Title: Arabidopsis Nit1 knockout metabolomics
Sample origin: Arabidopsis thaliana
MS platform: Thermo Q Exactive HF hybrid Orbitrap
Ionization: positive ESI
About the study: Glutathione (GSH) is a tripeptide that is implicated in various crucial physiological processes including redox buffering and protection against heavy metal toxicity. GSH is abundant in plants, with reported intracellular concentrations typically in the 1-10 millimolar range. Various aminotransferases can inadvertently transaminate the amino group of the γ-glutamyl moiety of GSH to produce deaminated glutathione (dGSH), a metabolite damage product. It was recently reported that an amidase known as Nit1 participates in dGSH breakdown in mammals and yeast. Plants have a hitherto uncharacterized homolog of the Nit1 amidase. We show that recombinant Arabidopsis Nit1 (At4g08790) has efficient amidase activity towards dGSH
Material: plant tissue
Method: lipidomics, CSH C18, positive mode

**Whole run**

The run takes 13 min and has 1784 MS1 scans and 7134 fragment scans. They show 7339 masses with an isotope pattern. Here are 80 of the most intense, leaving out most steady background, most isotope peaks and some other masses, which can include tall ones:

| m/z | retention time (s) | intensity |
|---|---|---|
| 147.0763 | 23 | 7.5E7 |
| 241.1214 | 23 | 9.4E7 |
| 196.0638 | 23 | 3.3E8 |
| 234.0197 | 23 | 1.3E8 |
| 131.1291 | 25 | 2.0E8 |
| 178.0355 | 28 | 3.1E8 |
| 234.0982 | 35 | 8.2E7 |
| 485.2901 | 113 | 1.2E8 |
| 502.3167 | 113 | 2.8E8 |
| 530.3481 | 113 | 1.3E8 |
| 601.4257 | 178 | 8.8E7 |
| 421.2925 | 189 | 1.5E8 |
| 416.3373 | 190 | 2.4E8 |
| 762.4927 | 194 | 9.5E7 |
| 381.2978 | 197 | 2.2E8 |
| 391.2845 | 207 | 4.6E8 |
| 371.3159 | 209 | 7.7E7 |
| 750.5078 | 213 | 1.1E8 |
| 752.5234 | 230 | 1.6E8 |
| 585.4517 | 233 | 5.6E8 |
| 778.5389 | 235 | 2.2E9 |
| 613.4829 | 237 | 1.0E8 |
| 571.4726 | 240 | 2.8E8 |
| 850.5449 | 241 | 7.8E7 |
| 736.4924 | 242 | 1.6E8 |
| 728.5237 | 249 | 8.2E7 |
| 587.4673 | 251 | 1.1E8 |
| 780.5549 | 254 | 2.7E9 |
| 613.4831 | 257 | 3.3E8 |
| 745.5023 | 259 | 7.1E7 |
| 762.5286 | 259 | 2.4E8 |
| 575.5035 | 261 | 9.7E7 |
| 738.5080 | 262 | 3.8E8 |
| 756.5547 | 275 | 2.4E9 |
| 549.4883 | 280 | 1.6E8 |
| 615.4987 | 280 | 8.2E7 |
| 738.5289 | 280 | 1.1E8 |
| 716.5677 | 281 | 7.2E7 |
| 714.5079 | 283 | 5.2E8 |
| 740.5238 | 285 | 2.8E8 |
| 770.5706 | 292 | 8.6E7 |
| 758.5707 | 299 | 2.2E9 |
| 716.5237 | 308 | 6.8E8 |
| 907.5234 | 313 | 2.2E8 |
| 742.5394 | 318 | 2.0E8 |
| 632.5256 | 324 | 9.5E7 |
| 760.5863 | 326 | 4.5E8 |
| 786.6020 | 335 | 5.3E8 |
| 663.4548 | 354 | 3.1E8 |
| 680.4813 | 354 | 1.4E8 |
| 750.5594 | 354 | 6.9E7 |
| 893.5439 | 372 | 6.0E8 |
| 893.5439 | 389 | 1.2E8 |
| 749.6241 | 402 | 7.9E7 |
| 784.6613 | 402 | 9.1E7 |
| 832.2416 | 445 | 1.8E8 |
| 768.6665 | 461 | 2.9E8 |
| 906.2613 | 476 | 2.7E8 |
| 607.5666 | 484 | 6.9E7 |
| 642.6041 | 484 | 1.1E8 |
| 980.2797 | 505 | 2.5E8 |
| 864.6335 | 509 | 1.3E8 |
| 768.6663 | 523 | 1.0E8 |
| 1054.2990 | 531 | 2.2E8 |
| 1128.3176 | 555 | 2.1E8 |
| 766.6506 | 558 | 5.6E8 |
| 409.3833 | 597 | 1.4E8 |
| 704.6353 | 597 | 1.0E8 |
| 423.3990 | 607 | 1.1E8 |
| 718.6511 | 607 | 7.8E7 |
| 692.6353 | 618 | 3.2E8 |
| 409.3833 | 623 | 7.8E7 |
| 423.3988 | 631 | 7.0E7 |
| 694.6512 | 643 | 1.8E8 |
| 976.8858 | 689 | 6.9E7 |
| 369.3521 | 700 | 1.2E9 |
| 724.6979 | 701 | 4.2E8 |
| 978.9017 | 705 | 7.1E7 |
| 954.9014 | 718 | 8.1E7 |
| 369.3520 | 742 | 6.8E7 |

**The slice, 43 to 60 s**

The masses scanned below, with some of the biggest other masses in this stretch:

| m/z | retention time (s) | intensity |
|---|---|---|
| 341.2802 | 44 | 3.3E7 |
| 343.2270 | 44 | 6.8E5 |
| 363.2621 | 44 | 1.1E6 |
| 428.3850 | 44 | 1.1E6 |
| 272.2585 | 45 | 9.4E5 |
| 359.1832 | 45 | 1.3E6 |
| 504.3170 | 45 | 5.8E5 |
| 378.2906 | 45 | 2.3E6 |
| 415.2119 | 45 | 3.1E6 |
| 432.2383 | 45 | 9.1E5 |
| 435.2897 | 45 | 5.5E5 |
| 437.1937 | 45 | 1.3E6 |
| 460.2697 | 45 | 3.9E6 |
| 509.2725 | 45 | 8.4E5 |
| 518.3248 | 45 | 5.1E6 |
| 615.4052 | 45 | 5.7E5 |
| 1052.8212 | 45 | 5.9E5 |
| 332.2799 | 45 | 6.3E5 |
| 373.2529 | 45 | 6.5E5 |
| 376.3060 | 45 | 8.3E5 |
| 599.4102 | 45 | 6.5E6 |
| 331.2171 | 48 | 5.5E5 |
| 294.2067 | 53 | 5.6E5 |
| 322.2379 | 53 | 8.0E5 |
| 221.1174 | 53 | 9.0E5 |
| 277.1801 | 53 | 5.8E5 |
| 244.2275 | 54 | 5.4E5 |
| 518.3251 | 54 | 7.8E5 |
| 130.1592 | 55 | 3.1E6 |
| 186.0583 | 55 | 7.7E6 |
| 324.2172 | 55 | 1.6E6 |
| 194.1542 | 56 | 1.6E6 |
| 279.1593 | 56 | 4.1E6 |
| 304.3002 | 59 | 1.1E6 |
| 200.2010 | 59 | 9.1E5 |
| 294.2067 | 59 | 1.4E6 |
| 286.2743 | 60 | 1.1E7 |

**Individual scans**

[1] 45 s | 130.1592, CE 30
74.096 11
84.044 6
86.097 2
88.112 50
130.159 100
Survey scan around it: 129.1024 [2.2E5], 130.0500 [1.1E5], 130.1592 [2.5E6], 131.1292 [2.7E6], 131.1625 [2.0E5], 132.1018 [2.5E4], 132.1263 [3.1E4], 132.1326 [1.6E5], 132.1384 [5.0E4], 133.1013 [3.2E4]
Ion formula C8H20N+; adduct and structure open. Likely class: Organonitrogen compounds.
Fragment ions:
  74.096 C4H12N+
  88.112 C5H14N+
  130.159 precursor

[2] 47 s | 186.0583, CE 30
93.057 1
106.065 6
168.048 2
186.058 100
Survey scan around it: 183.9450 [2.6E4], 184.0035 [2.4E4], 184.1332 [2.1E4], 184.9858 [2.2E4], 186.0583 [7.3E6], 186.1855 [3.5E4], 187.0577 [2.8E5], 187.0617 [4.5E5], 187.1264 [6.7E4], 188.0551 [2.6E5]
Tentative composition C8H12NO2S+. This spectrum alone may not be enough to confirm it.
Fragment ions:
  93.057 C6H7N+•
  106.065 C7H8N+
  168.048 C8H10NOS+
  186.058 precursor

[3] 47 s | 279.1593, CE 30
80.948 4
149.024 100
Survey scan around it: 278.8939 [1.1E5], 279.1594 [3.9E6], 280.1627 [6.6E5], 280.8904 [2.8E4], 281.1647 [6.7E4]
[M+H]+ of C16H22O4; a weak lead is Dibutyl phthalate, CCCCOC(=O)c1ccccc1C(=O)OCCCC or something close to it. Likely class: Benzene and substituted derivatives.
Ranked candidates for C16H22O4 [M+H]+:
  Dibutyl phthalate, CCCCOC(=O)c1ccccc1C(=O)OCCCC 41%
  Diisobutyl phthalate, CC(C)COC(=O)c1ccccc1C(=O)OCC(C)C 4%
  Octyl hydrogen phthalate, CCCCCCCCOC(=O)c1ccccc1C(=O)O 4%
  none of these 51%
Fragment ions:
  149.024 C8H5O3+

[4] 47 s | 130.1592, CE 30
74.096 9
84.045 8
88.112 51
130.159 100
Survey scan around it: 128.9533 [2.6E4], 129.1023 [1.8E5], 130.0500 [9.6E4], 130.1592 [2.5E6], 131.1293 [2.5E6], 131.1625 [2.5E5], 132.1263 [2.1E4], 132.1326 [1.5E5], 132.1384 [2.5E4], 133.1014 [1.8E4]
Ion formula C8H20N+; adduct and structure open. Likely class: Organonitrogen compounds.
Fragment ions:
  74.096 C4H12N+
  88.112 C5H14N+
  130.159 precursor

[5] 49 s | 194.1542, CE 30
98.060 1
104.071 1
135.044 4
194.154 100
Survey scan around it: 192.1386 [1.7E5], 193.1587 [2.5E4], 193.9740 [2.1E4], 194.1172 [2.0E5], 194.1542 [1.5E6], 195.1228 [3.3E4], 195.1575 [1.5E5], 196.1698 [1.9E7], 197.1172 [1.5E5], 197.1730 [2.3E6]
Tentative composition C12H20NO+. This ion alone may not settle the call.

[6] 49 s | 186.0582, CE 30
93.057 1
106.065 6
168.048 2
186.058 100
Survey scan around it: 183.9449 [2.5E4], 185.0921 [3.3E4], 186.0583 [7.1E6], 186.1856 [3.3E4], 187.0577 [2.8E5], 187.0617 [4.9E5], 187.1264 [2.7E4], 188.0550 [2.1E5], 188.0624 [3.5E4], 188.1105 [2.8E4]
Tentative composition C8H12NO2S+. This spectrum alone may not be enough to confirm it.
Fragment ions:
  93.057 C6H7N+•
  106.065 C7H8N+
  168.048 C8H10NOS+
  186.058 precursor

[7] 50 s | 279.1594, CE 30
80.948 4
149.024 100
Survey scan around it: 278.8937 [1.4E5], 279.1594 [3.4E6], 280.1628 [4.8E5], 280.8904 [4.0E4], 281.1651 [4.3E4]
[M+H]+ of C16H22O4; a weak lead is Dibutyl phthalate, CCCCOC(=O)c1ccccc1C(=O)OCCCC or something close to it. Likely class: Benzene and substituted derivatives.
Ranked candidates for C16H22O4 [M+H]+:
  Dibutyl phthalate, CCCCOC(=O)c1ccccc1C(=O)OCCCC 41%
  Diisobutyl phthalate, CC(C)COC(=O)c1ccccc1C(=O)OCC(C)C 4%
  Octyl hydrogen phthalate, CCCCCCCCOC(=O)c1ccccc1C(=O)O 4%
  none of these 51%
Fragment ions:
  149.024 C8H5O3+

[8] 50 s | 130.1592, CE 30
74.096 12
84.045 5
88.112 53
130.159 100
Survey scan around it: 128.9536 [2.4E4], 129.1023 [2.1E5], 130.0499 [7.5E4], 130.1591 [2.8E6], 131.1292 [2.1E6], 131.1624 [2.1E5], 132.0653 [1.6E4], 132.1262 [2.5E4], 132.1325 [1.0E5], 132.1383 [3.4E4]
Ion formula C8H20N+; adduct and structure open. Likely class: Organonitrogen compounds.
Fragment ions:
  74.096 C4H12N+
  88.112 C5H14N+
  130.159 precursor

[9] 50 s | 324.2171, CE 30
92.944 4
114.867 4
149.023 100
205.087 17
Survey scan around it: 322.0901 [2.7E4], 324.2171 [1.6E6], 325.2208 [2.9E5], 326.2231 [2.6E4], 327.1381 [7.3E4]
Ion formula C18H30NO4+; adduct and structure open. Likely class: Benzene and substituted derivatives.
Ranked candidates for C18H26O4 [M+NH4]+:
  Dipentyl phthalate, CCCCCOC(=O)c1ccccc1C(=O)OCCCCC 10%
  none of these 90%
Fragment ions:
  149.023 C8H5O3+

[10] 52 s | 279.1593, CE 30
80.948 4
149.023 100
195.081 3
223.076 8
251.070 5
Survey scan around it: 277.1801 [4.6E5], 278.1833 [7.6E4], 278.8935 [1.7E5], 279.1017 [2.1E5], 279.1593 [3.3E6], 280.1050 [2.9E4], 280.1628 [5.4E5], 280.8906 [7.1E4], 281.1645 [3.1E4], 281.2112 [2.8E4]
Likely formula C16H22O4 ([M+H]+, ion C16H23O4+). Likely class: Benzene and substituted derivatives.
Fragment ions:
  149.023 C8H5O3+

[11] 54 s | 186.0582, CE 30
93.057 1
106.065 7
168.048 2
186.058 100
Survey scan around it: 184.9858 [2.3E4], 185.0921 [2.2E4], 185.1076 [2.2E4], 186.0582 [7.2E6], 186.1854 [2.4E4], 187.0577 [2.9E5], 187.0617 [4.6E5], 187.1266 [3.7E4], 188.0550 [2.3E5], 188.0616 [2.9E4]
Tentative composition C8H12NO2S+. This spectrum alone may not be enough to confirm it.
Fragment ions:
  93.057 C6H7N+•
  106.065 C7H8N+
  168.048 C8H10NOS+
  186.058 precursor

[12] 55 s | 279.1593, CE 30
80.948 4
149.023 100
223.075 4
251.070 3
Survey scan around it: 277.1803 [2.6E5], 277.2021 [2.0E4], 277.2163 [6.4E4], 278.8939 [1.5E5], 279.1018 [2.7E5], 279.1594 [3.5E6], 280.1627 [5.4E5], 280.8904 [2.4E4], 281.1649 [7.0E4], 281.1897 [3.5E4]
Likely formula C16H22O4 ([M+H]+, ion C16H23O4+). Likely class: Benzene and substituted derivatives.
Fragment ions:
  149.023 C8H5O3+

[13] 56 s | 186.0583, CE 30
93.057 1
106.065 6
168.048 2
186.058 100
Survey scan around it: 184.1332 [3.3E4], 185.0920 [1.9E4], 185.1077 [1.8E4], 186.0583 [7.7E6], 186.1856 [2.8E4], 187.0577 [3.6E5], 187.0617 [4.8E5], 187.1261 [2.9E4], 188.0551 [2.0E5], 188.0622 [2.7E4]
Tentative composition C8H12NO2S+. This spectrum alone may not be enough to confirm it.
Fragment ions:
  93.057 C6H7N+•
  106.065 C7H8N+
  168.048 C8H10NOS+
  186.058 precursor

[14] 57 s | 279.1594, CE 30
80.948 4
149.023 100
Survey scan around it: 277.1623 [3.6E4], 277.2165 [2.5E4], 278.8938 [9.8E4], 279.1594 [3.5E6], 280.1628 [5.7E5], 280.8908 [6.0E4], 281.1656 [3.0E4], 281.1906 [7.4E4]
[M+H]+ of C16H22O4; a weak lead is Dibutyl phthalate, CCCCOC(=O)c1ccccc1C(=O)OCCCC or something close to it. Likely class: Benzene and substituted derivatives.
Ranked candidates for C16H22O4 [M+H]+:
  Dibutyl phthalate, CCCCOC(=O)c1ccccc1C(=O)OCCCC 41%
  Octyl hydrogen phthalate, CCCCCCCCOC(=O)c1ccccc1C(=O)O 4%
  none of these 55%
Fragment ions:
  149.023 C8H5O3+

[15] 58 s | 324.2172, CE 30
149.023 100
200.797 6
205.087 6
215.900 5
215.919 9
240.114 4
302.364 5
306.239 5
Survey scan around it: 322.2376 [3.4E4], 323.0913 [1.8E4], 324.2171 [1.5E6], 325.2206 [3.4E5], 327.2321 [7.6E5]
Tentative composition C18H30NO4+. Likely class: Benzene and substituted derivatives.
Fragment ions:
  149.023 C8H5O3+

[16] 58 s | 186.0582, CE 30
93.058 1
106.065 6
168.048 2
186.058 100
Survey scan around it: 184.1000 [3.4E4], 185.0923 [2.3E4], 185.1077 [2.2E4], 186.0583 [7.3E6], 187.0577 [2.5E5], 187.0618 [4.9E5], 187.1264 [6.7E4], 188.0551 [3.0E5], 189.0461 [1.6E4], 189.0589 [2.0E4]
Tentative composition C8H12NO2S+. This spectrum alone may not be enough to confirm it.
Fragment ions:
  93.058 C6H7N+•
  106.065 C7H8N+
  168.048 C8H10NOS+
  186.058 precursor

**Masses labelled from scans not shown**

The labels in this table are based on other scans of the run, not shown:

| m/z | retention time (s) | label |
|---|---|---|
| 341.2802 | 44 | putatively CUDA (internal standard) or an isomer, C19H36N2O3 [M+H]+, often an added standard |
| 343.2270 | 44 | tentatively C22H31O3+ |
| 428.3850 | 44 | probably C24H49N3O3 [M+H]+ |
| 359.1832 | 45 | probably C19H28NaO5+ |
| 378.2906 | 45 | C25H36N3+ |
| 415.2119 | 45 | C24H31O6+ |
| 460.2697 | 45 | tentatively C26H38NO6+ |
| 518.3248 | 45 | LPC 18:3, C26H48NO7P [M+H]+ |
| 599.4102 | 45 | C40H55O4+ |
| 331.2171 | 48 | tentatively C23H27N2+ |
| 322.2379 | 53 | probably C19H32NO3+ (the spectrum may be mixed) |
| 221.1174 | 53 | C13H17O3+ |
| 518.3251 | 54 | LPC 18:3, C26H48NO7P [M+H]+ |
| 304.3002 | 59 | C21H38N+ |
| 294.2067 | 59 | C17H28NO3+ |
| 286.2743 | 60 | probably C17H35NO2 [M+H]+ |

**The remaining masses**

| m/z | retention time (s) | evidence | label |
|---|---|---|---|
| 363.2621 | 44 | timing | probably [M+Na]+ of the molecule that gives 341.2802 (putatively CUDA (internal standard) or an isomer), often an added standard |
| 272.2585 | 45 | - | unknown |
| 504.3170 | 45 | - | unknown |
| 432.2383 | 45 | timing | probably [M+NH4]+ of the molecule that gives 415.2119 (C24H30O6) |
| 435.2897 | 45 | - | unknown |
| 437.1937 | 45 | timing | probably [M+Na]+ of the molecule that gives 415.2119 (C24H30O6) |
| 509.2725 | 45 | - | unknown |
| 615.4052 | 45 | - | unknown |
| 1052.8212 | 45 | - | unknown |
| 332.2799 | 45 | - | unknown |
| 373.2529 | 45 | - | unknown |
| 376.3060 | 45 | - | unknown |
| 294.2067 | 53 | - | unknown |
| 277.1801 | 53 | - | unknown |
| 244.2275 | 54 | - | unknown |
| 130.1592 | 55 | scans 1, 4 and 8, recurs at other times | C8H20N+ (perhaps background, or a peak's tail) |
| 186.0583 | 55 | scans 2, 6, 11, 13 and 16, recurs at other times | tentatively C8H12NO2S+ (perhaps background, or a peak's tail) |
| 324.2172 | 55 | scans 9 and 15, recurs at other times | C18H30NO4+ (perhaps background, or a peak's tail) |
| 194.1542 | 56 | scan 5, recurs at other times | tentatively C12H20NO+ (perhaps background, or a peak's tail) |
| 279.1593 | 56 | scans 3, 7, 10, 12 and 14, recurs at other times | tentatively Dibutyl phthalate or an isomer, C16H22O4 [M+H]+, usually a lab contaminant (perhaps background, or a peak's tail) |
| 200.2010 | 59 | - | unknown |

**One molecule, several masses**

- At 44 s, 2 masses probably come from one molecule, putatively CUDA (internal standard) or an isomer (C19H36N2O3), often an added standard: 341.2802 [M+H]+ and 363.2621 [M+Na]+.
- At 45 s, 3 masses probably come from one molecule, C24H30O6: 415.2119 [M+H]+, 437.1937 [M+Na]+ and 432.2383 [M+NH4]+.